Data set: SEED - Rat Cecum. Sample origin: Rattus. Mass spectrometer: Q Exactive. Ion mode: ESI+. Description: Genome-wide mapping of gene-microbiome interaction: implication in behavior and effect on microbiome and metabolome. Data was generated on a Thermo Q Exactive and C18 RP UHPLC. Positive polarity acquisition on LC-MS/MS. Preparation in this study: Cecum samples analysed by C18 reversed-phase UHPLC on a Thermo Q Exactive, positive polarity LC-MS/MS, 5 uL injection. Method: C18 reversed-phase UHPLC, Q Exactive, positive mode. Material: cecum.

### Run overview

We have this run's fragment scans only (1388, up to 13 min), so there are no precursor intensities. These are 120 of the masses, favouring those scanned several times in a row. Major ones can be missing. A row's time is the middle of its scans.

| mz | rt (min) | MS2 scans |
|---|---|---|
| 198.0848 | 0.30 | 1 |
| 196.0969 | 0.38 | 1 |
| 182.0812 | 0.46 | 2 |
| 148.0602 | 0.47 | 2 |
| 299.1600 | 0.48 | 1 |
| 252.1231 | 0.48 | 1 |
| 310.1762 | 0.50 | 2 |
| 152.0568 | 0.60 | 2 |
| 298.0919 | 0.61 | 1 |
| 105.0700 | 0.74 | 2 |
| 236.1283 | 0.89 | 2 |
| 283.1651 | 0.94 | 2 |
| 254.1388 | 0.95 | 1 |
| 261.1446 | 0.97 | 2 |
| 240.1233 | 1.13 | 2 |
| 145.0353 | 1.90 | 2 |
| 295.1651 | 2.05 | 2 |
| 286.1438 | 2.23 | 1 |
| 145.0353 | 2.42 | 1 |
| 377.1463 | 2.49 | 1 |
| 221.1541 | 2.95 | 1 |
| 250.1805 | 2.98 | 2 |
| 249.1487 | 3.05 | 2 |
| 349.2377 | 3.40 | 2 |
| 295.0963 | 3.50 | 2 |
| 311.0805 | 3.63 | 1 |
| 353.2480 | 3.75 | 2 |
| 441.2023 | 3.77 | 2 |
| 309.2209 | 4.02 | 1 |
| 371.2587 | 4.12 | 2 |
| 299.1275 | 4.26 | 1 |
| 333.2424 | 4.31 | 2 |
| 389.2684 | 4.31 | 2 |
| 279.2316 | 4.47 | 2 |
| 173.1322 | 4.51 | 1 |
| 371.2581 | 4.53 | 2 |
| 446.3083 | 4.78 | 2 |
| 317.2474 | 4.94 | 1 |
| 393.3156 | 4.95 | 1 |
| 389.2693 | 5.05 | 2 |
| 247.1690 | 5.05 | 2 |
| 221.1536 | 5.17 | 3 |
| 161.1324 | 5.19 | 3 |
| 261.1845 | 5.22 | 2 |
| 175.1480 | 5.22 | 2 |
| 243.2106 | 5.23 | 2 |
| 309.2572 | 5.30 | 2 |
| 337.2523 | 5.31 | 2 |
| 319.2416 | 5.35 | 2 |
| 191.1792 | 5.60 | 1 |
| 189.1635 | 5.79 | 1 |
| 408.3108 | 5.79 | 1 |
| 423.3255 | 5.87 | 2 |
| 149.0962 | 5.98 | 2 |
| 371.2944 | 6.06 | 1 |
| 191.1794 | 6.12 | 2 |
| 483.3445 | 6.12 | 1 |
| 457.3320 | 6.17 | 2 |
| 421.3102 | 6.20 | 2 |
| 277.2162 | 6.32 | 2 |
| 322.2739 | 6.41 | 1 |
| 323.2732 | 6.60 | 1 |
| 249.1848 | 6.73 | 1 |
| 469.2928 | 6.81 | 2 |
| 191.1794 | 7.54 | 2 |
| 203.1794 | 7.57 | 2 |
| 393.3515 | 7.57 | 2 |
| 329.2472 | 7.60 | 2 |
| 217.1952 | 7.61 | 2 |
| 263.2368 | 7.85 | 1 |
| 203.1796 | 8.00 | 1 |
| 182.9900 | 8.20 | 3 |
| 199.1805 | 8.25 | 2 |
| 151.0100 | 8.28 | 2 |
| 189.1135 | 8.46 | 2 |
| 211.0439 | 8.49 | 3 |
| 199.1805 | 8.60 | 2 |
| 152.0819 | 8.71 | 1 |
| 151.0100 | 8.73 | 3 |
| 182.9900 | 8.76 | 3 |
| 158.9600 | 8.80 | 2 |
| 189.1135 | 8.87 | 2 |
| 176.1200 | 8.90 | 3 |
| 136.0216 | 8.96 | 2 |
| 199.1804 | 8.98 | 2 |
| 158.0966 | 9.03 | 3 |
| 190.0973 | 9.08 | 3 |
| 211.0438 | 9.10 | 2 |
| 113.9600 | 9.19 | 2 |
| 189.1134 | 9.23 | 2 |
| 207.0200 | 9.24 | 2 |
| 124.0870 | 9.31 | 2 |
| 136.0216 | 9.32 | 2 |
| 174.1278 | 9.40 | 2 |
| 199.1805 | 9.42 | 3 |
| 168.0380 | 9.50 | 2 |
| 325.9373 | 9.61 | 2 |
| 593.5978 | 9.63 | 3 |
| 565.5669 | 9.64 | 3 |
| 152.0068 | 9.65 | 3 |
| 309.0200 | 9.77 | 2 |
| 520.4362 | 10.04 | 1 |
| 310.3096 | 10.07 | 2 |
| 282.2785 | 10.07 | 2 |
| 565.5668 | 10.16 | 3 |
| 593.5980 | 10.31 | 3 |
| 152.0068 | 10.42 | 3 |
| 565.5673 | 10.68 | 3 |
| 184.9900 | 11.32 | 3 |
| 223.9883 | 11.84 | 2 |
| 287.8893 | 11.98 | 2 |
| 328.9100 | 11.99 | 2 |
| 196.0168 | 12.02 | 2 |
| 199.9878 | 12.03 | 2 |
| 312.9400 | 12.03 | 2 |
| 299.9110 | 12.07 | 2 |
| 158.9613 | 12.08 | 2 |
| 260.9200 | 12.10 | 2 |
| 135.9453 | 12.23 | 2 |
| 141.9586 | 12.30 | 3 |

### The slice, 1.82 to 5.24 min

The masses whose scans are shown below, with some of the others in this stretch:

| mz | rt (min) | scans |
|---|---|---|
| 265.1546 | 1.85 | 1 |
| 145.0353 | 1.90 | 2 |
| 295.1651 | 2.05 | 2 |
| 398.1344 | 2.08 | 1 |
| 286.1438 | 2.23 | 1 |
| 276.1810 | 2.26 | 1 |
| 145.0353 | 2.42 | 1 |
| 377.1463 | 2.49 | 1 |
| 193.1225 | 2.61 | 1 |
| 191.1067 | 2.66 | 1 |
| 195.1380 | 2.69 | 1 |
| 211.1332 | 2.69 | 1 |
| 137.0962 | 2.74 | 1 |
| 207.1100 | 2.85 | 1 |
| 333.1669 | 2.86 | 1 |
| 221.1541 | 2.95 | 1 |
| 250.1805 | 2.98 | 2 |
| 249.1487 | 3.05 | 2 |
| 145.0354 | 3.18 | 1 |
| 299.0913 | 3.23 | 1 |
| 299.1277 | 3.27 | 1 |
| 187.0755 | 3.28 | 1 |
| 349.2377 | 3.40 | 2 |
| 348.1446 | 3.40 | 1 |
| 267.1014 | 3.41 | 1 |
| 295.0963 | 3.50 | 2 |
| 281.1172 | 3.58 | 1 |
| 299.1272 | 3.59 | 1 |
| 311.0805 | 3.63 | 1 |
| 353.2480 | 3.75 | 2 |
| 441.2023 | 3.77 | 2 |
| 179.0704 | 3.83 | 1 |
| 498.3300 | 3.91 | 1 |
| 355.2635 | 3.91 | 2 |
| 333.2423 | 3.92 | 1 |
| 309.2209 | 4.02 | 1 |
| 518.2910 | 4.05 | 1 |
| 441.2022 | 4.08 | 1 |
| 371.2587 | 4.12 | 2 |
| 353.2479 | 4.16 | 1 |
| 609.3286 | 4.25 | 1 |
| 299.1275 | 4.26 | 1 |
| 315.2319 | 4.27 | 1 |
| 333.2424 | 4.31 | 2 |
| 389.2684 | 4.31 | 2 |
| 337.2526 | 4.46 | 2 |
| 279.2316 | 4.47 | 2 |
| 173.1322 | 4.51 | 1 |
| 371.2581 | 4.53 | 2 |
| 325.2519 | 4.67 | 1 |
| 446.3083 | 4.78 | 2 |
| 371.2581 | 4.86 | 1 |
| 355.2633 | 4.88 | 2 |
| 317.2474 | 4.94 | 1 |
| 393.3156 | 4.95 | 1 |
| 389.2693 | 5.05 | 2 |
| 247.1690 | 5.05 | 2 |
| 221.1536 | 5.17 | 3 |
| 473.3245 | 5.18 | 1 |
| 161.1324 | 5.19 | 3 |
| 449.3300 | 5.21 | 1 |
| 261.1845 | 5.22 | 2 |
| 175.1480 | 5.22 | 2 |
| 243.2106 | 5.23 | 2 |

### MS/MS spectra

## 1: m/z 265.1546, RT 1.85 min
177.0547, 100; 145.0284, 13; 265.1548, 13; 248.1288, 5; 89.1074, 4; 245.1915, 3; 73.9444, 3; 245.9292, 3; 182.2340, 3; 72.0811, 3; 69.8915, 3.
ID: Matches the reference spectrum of Feruloylputrescine. Formula C14H20N2O3, ion [M+H]+, structure COc1cc(C=CC(=O)NCCCCN)ccc1O. Class: Phenylpropanoids and polyketides / Cinnamic acids and derivatives.
Peak assignments:
  265.1548 C14H21N2O3+ (precursor)
  248.1288 C14H18NO3+
  177.0547 C10H9O3+ feruloyl acylium
  145.0284 C9H5O2+
  89.1074 C4H13N2+ (*NCCCCN)
  72.0811 C4H10N+ (*CCCCN)

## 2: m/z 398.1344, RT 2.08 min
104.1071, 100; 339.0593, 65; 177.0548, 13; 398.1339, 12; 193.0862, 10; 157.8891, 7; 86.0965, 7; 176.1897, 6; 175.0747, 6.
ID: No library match. Formula: undetermined. Small ions: 104.1071 C5H14NO+, 86.0965 C5H12N+. Possible markers: 104.1071 (choline).

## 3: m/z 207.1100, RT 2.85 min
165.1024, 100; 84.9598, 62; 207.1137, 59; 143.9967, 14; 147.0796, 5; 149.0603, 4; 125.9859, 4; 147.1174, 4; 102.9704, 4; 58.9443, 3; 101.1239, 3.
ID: Likely formula C11H14N2O2 ([M+H]+, ion C11H15N2O2+). Confidence 0.86.
Peak assignments:
  207.1137 C11H15N2O2+ (precursor)
  165.1024 C9H13N2O+
  149.0603 C9H9O2+
  147.0796 C10H11O+

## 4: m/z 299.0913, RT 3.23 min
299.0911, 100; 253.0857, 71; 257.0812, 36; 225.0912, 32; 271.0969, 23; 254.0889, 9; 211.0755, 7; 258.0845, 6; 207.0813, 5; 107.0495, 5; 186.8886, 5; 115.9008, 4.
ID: Composition C17H15O5+; not identified further. Confidence 1.00.
Peak assignments:
  299.0911 C17H15O5+ (precursor)
  271.0969 C16H15O4+
  257.0812 C15H13O4+
  253.0857 C16H13O3+
  225.0912 C15H13O2+
  211.0755 C14H11O2+
  207.0813 C15H11O+
  107.0495 C7H7O+

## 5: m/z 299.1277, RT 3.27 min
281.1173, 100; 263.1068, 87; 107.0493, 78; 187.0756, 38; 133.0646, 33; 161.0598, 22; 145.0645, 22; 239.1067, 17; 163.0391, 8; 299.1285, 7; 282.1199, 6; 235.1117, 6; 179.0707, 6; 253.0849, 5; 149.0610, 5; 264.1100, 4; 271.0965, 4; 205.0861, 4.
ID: Enterolactone, C18H18O4, [M+H]+, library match (level 2). SMILES O=C1OCC(Cc2cccc(O)c2)C1Cc1cccc(O)c1. Class: Furanoid lignans.
Peak assignments:
  299.1285 C18H19O4+ (precursor)
  281.1173 C18H17O3+
  263.1068 C18H15O2+
  239.1067 C16H15O2+
  235.1117 C17H15O+
  205.0861 C12H13O3+
  187.0756 C12H11O2+
  179.0707 C10H11O3+
  161.0598 C10H9O2+
  145.0645 C10H9O+
  133.0646 C9H9O+
  107.0493 C7H7O+ (*Cc1cccc(O)c1)

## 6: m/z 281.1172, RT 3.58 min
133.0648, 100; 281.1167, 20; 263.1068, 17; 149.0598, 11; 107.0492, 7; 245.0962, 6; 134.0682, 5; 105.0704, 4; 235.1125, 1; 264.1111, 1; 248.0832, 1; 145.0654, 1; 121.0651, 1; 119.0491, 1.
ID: Composition C18H17O3+; not identified further. Confidence 0.98. Likely class: Furanoid lignans.
Peak assignments:
  281.1167 C18H17O3+ (precursor)
  263.1068 C18H15O2+
  245.0962 C18H13O+
  149.0598 C9H9O2+
  133.0648 C9H9O+
  107.0492 C7H7O+

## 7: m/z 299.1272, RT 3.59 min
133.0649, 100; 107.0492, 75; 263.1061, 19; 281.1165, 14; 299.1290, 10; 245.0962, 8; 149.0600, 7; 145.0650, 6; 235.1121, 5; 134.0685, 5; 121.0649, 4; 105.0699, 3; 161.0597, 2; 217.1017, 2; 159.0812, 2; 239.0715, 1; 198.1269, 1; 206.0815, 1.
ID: [M+H]+, C18H18O4, O=C1OCC(Cc2cccc(O)c2)C1Cc1cccc(O)c1, Enterolactone [level 2]. Belongs to Lignans, neolignans and related compounds / Furanoid lignans.
Peak assignments:
  299.1290 C18H19O4+ (precursor)
  281.1165 C18H17O3+
  263.1061 C18H15O2+
  245.0962 C18H13O+
  235.1121 C17H15O+
  217.1017 C17H13+
  161.0597 C10H9O2+
  159.0812 C11H11O+
  149.0600 C9H9O2+
  145.0650 C10H9O+
  133.0649 C9H9O+
  121.0649 C8H9O+
  107.0492 C7H7O+ (*Cc1cccc(O)c1)
  105.0699 C8H9+

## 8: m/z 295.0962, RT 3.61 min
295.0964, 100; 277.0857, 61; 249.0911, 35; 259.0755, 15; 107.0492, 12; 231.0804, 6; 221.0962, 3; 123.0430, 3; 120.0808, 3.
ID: Composition C18H15O4+; not identified further. Confidence 0.99.
Peak assignments:
  295.0964 C18H15O4+ (precursor)
  277.0857 C18H13O3+
  259.0755 C18H11O2+
  249.0911 C17H13O2+
  231.0804 C17H11O+
  221.0962 C16H13O+
  107.0492 C7H7O+

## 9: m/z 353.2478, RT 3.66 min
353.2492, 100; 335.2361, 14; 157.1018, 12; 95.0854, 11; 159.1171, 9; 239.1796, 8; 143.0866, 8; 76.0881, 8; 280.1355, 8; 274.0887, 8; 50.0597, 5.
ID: Composition C24H33O2+; not identified further. Confidence 0.99.
Peak assignments:
  353.2492 C24H33O2+ (precursor)
  335.2361 C24H31O+
  239.1796 C18H23+
  159.1171 C12H15+
  157.1018 C12H13+
  95.0854 C7H11+

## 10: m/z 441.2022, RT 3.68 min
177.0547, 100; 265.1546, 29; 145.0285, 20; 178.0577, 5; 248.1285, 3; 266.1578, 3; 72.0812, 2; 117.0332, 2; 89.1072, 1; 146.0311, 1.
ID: Putatively Diferuloyl putrescine (C24H28N2O6, [M+H]+): COc1cc(C=CC(=O)NCCCCNC(=O)C=Cc2ccc(O)c(OC)c2)ccc1O No standard was run, so an isomer is possible. Compound class: Phenols.
Peak assignments:
  265.1546 C14H21N2O3+ (*NCCCCNC(=O)C=Cc1ccc(O)c(OC)c1)
  248.1285 C14H18NO3+ (*CCCCNC(=O)C=Cc1ccc(O)c(OC)c1)
  177.0547 C10H9O3+ feruloyl acylium
  145.0285 C9H5O2+
  117.0332 C8H5O+

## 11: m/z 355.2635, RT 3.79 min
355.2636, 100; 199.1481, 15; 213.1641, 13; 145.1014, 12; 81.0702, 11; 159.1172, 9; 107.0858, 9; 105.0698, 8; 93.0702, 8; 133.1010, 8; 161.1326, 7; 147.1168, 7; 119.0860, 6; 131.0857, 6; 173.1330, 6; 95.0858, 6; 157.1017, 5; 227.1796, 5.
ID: Composition C24H35O2+; not identified further. Confidence 1.00. Likely class: Steroids and steroid derivatives.
Peak assignments:
  355.2636 C24H35O2+ (precursor)
  227.1796 C17H23+
  213.1641 C16H21+
  199.1481 C15H19+
  173.1330 C13H17+
  161.1326 C12H17+
  159.1172 C12H15+
  157.1017 C12H13+
  147.1168 C11H15+
  145.1014 C11H13+
  133.1010 C10H13+
  131.0857 C10H11+
  119.0860 C9H11+
  107.0858 C8H11+
  105.0698 C8H9+
  95.0858 C7H11+
  93.0702 C7H9+
  81.0702 C6H9+

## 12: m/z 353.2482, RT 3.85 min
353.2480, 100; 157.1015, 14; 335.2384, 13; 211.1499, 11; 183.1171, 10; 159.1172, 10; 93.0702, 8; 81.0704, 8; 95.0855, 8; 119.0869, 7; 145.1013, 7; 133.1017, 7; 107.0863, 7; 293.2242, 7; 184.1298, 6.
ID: Composition C24H33O2+; not identified further. Confidence 0.96. Likely class: Steroids and steroid derivatives.
Peak assignments:
  353.2480 C24H33O2+ (precursor)
  335.2384 C24H31O+
  183.1171 C14H15+
  159.1172 C12H15+
  157.1015 C12H13+
  145.1013 C11H13+
  133.1017 C10H13+
  107.0863 C8H11+
  95.0855 C7H11+
  93.0702 C7H9+
  81.0704 C6H9+

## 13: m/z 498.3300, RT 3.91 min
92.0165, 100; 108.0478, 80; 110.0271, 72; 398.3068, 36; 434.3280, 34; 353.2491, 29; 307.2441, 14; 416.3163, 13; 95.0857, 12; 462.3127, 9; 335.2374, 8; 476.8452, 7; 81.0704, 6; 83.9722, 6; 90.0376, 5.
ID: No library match. Formula: undetermined. Small ions: 95.0857 C7H11+, 81.0704 C6H9+.

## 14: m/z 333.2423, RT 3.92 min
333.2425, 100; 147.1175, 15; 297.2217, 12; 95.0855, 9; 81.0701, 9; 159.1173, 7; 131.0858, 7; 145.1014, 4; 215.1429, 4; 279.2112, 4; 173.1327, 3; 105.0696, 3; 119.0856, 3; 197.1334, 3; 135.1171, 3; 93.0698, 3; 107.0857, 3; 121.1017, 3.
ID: Composition C21H33O3+; not identified further. Confidence 1.00. Likely class: Steroids and steroid derivatives.
Peak assignments:
  333.2425 C21H33O3+ (precursor)
  297.2217 C21H29O+
  279.2112 C21H27+
  215.1429 C15H19O+
  173.1327 C13H17+
  159.1173 C12H15+
  147.1175 C11H15+
  145.1014 C11H13+
  135.1171 C10H15+
  131.0858 C10H11+
  121.1017 C9H13+
  119.0856 C9H11+
  107.0857 C8H11+
  105.0696 C8H9+
  95.0855 C7H11+
  93.0698 C7H9+
  81.0701 C6H9+

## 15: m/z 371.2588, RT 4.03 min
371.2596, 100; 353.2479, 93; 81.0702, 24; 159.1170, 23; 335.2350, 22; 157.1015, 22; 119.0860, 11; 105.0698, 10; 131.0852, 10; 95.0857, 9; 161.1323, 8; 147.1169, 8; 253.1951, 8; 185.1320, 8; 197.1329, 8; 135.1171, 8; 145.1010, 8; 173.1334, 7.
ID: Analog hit: Muricholic acid | CC(CCC(=O)O)C1CCC2C3C(O)C(O)C4CC(O)CCC4(C)C3CCC12C | [M+H-2H2O]+ | delta -2.0157 | -H2. That gives C24H35O3+. The scaffold is a hypothesis.
Peak assignments:
  371.2596 C24H35O3+ (precursor)
  353.2479 C24H33O2+
  253.1951 C19H25+
  197.1329 C15H17+
  185.1320 C14H17+
  173.1334 C13H17+
  161.1323 C12H17+
  159.1170 C12H15+
  157.1015 C12H13+
  147.1169 C11H15+
  145.1010 C11H13+
  135.1171 C10H15+
  131.0852 C10H11+
  119.0860 C9H11+
  105.0698 C8H9+
  95.0857 C7H11+
  81.0702 C6H9+

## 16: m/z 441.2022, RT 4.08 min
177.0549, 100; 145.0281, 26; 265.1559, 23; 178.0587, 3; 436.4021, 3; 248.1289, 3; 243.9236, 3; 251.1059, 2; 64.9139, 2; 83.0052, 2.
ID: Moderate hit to Diferuloyl putrescine, O=C(C=Cc1ccc(O)c(OC)c1)NCCCCNC(=O)C=Cc1ccc(O)c(OC)c1; C24H28N2O6 as [M+H]+. The formula is firmer than the structure. (Benzenoids > Phenols).
Peak assignments:
  265.1559 C14H21N2O3+
  248.1289 C14H18NO3+
  177.0549 C10H9O3+
  145.0281 C9H5O2+

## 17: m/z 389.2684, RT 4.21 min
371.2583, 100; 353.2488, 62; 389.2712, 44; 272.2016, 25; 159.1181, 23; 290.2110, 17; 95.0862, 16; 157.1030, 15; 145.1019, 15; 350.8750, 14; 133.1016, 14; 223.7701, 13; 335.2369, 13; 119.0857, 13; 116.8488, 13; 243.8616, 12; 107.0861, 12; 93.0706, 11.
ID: Composition C24H37O4+; not identified further. Confidence 0.96. Likely class: Steroids and steroid derivatives.
Peak assignments:
  389.2712 C24H37O4+ (precursor)
  371.2583 C24H35O3+
  353.2488 C24H33O2+
  335.2369 C24H31O+
  145.1019 C11H13+
  133.1016 C10H13+
  119.0857 C9H11+
  107.0861 C8H11+
  95.0862 C7H11+
  93.0706 C7H9+
Chance of each structure for C24H36O4 [M+H]+:
  3beta-Hydroxy-11-oxo-5beta-chol-8-en-24-oic Acid, CC(CCC(=O)O)C1CCC2C3=C(C(=O)CC21C)C1(C)CCC(O)CC1CC3: 7%
  3beta-Hydroxy-7-oxochol-5-en-24-oic Acid, CC(CCC(=O)O)C1CCC2C3C(=O)C=C4CC(O)CCC4(C)C3CCC12C: 5%
  something else: 88%

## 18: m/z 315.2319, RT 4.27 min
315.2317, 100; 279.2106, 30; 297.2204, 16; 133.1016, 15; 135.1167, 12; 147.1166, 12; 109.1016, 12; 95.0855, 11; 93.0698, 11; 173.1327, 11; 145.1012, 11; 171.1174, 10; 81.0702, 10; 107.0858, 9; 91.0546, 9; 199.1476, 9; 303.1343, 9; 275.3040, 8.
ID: Composition C21H31O2+; not identified further. Confidence 1.00. Likely class: Steroids and steroid derivatives.
Peak assignments:
  315.2317 C21H31O2+ (precursor)
  297.2204 C21H29O+
  279.2106 C21H27+
  199.1476 C15H19+
  173.1327 C13H17+
  171.1174 C13H15+
  147.1166 C11H15+
  145.1012 C11H13+
  135.1167 C10H15+
  133.1016 C10H13+
  109.1016 C8H13+
  107.0858 C8H11+
  95.0855 C7H11+
  93.0698 C7H9+
  91.0546 C7H7+
  81.0702 C6H9+

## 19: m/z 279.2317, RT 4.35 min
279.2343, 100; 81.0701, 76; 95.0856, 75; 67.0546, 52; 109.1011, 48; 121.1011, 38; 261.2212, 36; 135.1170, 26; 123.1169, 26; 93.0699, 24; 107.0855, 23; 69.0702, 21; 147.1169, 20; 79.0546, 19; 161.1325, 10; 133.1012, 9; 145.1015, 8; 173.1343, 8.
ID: [M+H]+ of FA 18:3, C18H30O2; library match, given at the level the spectrum supports. The chain is known only by its carbons and double bonds. (fatty acid).
Peak assignments:
  279.2343 C18H31O2+ (precursor)
  261.2212 C18H29O+
  161.1325 C12H17+
  147.1169 C11H15+
  145.1015 C11H13+
  135.1170 C10H15+
  133.1012 C10H13+
  123.1169 C9H15+
  121.1011 C9H13+
  109.1011 C8H13+
  107.0855 C8H11+
  95.0856 C7H11+
  93.0699 C7H9+
  81.0701 C6H9+
  79.0546 C6H7+
  69.0702 C5H9+
  67.0546 C5H7+

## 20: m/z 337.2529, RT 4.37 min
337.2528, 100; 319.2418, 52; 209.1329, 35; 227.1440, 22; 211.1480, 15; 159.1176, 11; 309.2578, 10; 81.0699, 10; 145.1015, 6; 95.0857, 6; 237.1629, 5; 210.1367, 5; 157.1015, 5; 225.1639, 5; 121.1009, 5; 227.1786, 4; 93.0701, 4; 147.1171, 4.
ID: Composition C24H33O+; not identified further. Confidence 0.90.
Peak assignments:
  337.2528 C24H33O+ (precursor)
  319.2418 C24H31+
  309.2578 C23H33+
  237.1629 C18H21+
  227.1786 C17H23+
  227.1440 C16H19O+
  225.1639 C17H21+
  211.1480 C16H19+
  209.1329 C16H17+
  159.1176 C12H15+
  157.1015 C12H13+
  147.1171 C11H15+
  145.1015 C11H13+
  121.1009 C9H13+
  95.0857 C7H11+
  93.0701 C7H9+
  81.0699 C6H9+

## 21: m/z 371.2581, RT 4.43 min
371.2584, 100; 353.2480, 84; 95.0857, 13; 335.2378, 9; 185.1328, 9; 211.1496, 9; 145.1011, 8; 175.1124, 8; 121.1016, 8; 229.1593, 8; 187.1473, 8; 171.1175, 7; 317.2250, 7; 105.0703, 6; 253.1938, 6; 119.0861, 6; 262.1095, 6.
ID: Level 3: related to the [M+H-H2O]+ ion of 12-Ketolithocholic acid, CC(CCC(=O)O)C1CCC2C3CCC4CC(O)CCC4(C)C3CC(=O)C12C, with -H2 (-2.0157 Da). That gives C24H35O3+. Treat the relationship as a lead only.
Peak assignments:
  371.2584 C24H35O3+ (precursor)
  353.2480 C24H33O2+
  335.2378 C24H31O+
  229.1593 C16H21O+
  187.1473 C14H19+
  185.1328 C14H17+
  171.1175 C13H15+
  145.1011 C11H13+
  121.1016 C9H13+
  119.0861 C9H11+
  105.0703 C8H9+
  95.0857 C7H11+

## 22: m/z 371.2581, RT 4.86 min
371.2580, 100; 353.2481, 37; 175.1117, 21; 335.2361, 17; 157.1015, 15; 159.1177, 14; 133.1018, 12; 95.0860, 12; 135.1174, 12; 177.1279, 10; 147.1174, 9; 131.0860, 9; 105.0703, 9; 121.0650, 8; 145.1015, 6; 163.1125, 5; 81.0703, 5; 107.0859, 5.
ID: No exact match. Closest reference: 9-acetyl-17-hydroxy-10,14-dimethyl-20-oxahexacyclo[11.9.0.0<2,10>.0<4,9>.0<14, 19>.0<19,21>]docosane, CC(=O)C12CCCCC1CC1C3CC4OC45CC(O)CCC5(C)C3CCC12C ([M+H-H2O]+ 369.2788), shifted by +1.9793 (+O -CH2). That gives C24H35O3+. The link is tentative.
Peak assignments:
  371.2580 C24H35O3+ (precursor)
  353.2481 C24H33O2+
  335.2361 C24H31O+
  177.1279 C12H17O+
  175.1117 C12H15O+
  163.1125 C11H15O+
  159.1177 C12H15+
  157.1015 C12H13+
  147.1174 C11H15+
  145.1015 C11H13+
  135.1174 C10H15+
  133.1018 C10H13+
  131.0860 C10H11+
  121.0650 C8H9O+
  107.0859 C8H11+
  105.0703 C8H9+
  95.0860 C7H11+
  81.0703 C6H9+

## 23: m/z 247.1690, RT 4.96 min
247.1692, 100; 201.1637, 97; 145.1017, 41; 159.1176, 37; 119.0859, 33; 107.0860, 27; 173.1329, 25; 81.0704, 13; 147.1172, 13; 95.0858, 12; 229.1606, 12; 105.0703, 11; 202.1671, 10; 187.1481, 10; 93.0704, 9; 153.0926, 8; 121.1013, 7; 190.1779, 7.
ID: Composition C16H23O2+; not identified further. Confidence 1.00.
Peak assignments:
  247.1692 C16H23O2+ (precursor)
  201.1637 C15H21+
  187.1481 C14H19+
  173.1329 C13H17+
  159.1176 C12H15+
  147.1172 C11H15+
  145.1017 C11H13+
  121.1013 C9H13+
  119.0859 C9H11+
  107.0860 C8H11+
  105.0703 C8H9+
  95.0858 C7H11+
  93.0704 C7H9+
  81.0704 C6H9+

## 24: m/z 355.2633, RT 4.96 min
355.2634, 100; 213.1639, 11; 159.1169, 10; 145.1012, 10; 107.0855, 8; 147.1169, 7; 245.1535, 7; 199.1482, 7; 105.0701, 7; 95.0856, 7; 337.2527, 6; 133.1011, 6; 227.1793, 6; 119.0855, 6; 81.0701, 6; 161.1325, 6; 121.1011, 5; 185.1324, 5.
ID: Composition C24H35O2+; not identified further. Confidence 1.00. Likely class: Steroids and steroid derivatives. Possibly formed in the source.
Peak assignments:
  355.2634 C24H35O2+ (precursor)
  337.2527 C24H33O+
  245.1535 C16H21O2+
  227.1793 C17H23+
  213.1639 C16H21+
  199.1482 C15H19+
  185.1324 C14H17+
  161.1325 C12H17+
  159.1169 C12H15+
  147.1169 C11H15+
  145.1012 C11H13+
  133.1011 C10H13+
  121.1011 C9H13+
  119.0855 C9H11+
  107.0855 C8H11+
  105.0701 C8H9+
  95.0856 C7H11+
  81.0701 C6H9+

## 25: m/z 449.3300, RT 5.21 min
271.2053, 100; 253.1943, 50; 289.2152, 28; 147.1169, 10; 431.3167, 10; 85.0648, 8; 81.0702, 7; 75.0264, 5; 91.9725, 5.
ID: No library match. Formula: undetermined. Small ions: 147.1169 C11H15+, 85.0648 C5H9O+, 81.0702 C6H9+.

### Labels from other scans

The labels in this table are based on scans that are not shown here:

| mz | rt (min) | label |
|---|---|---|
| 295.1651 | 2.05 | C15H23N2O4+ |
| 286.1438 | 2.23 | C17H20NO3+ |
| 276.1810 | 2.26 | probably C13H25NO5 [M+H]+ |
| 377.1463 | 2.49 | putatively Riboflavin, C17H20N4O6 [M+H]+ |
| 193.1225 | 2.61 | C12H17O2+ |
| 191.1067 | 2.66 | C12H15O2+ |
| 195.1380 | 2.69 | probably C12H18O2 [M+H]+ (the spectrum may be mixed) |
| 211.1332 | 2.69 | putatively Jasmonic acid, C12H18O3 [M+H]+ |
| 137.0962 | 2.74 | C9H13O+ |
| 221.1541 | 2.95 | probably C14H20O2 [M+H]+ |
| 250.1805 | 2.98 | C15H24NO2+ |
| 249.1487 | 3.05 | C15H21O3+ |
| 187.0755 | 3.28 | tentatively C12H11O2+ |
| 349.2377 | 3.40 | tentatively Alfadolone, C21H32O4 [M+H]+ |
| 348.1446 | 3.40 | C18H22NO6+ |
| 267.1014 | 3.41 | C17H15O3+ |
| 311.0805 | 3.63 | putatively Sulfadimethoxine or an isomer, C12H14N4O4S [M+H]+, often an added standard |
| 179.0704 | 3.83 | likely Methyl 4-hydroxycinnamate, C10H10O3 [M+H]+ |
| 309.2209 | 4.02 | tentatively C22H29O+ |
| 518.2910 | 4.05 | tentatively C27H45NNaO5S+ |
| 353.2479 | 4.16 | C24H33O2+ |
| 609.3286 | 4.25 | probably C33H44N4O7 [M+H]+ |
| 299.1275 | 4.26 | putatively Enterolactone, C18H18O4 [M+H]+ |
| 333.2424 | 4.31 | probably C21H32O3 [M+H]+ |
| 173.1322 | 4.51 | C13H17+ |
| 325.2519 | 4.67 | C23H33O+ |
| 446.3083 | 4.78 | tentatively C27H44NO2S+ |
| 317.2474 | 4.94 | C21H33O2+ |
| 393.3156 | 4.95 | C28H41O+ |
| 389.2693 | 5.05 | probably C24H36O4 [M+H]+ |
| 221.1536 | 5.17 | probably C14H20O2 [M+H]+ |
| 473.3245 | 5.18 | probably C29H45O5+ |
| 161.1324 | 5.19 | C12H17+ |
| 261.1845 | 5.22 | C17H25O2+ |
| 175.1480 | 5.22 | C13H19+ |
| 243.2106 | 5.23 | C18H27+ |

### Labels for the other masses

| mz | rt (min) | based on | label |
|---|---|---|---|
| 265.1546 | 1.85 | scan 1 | putatively Feruloylputrescine, C14H20N2O3 [M+H]+ |
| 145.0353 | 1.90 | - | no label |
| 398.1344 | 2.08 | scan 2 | no label |
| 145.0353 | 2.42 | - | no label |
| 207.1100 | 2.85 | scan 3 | probably C11H14N2O2 [M+H]+ |
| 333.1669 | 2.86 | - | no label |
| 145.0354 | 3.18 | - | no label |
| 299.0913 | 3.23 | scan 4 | C17H15O5+ |
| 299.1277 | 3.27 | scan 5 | putatively Enterolactone, C18H18O4 [M+H]+ |
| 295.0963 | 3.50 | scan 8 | C18H15O4+ |
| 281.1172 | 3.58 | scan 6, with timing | probably [M+H-H2O]+ of the molecule that gives 299.1272 (putatively Enterolactone) |
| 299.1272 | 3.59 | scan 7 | putatively Enterolactone, C18H18O4 [M+H]+ |
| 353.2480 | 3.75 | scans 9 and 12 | C24H33O2+ |
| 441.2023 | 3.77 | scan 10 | putatively Diferuloyl putrescine, C24H28N2O6 [M+H]+ |
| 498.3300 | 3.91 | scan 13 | no label |
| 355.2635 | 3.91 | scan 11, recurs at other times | C24H35O2+ (perhaps background, or a peak's tail) |
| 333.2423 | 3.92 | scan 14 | C21H33O3+ |
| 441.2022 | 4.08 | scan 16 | tentatively Diferuloyl putrescine or an isomer, C24H28N2O6 [M+H]+ |
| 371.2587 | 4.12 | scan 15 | C24H35O3+ |
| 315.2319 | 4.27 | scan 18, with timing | probably [M+H-H2O]+ of the molecule that gives 333.2424 (C21H32O3) |
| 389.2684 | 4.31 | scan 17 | C24H37O4+ |
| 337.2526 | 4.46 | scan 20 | C24H33O+ |
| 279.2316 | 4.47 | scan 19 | putatively FA 18:3, C18H30O2 [M+H]+ |
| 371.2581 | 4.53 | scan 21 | C24H35O3+ |
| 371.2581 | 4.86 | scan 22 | C24H35O3+ |
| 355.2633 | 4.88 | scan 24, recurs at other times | C24H35O2+ (perhaps background, or a peak's tail) |
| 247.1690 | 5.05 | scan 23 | C16H23O2+ |
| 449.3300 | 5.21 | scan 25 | no label |

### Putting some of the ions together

- At 3.59 min, 2 masses probably come from one molecule, putatively Enterolactone (C18H18O4): 299.1272 [M+H]+ and 281.1172 [M+H-H2O]+.
- At 4.31 min, 2 masses probably come from one molecule, C21H32O3: 333.2424 [M+H]+ and 315.2319 [M+H-H2O]+.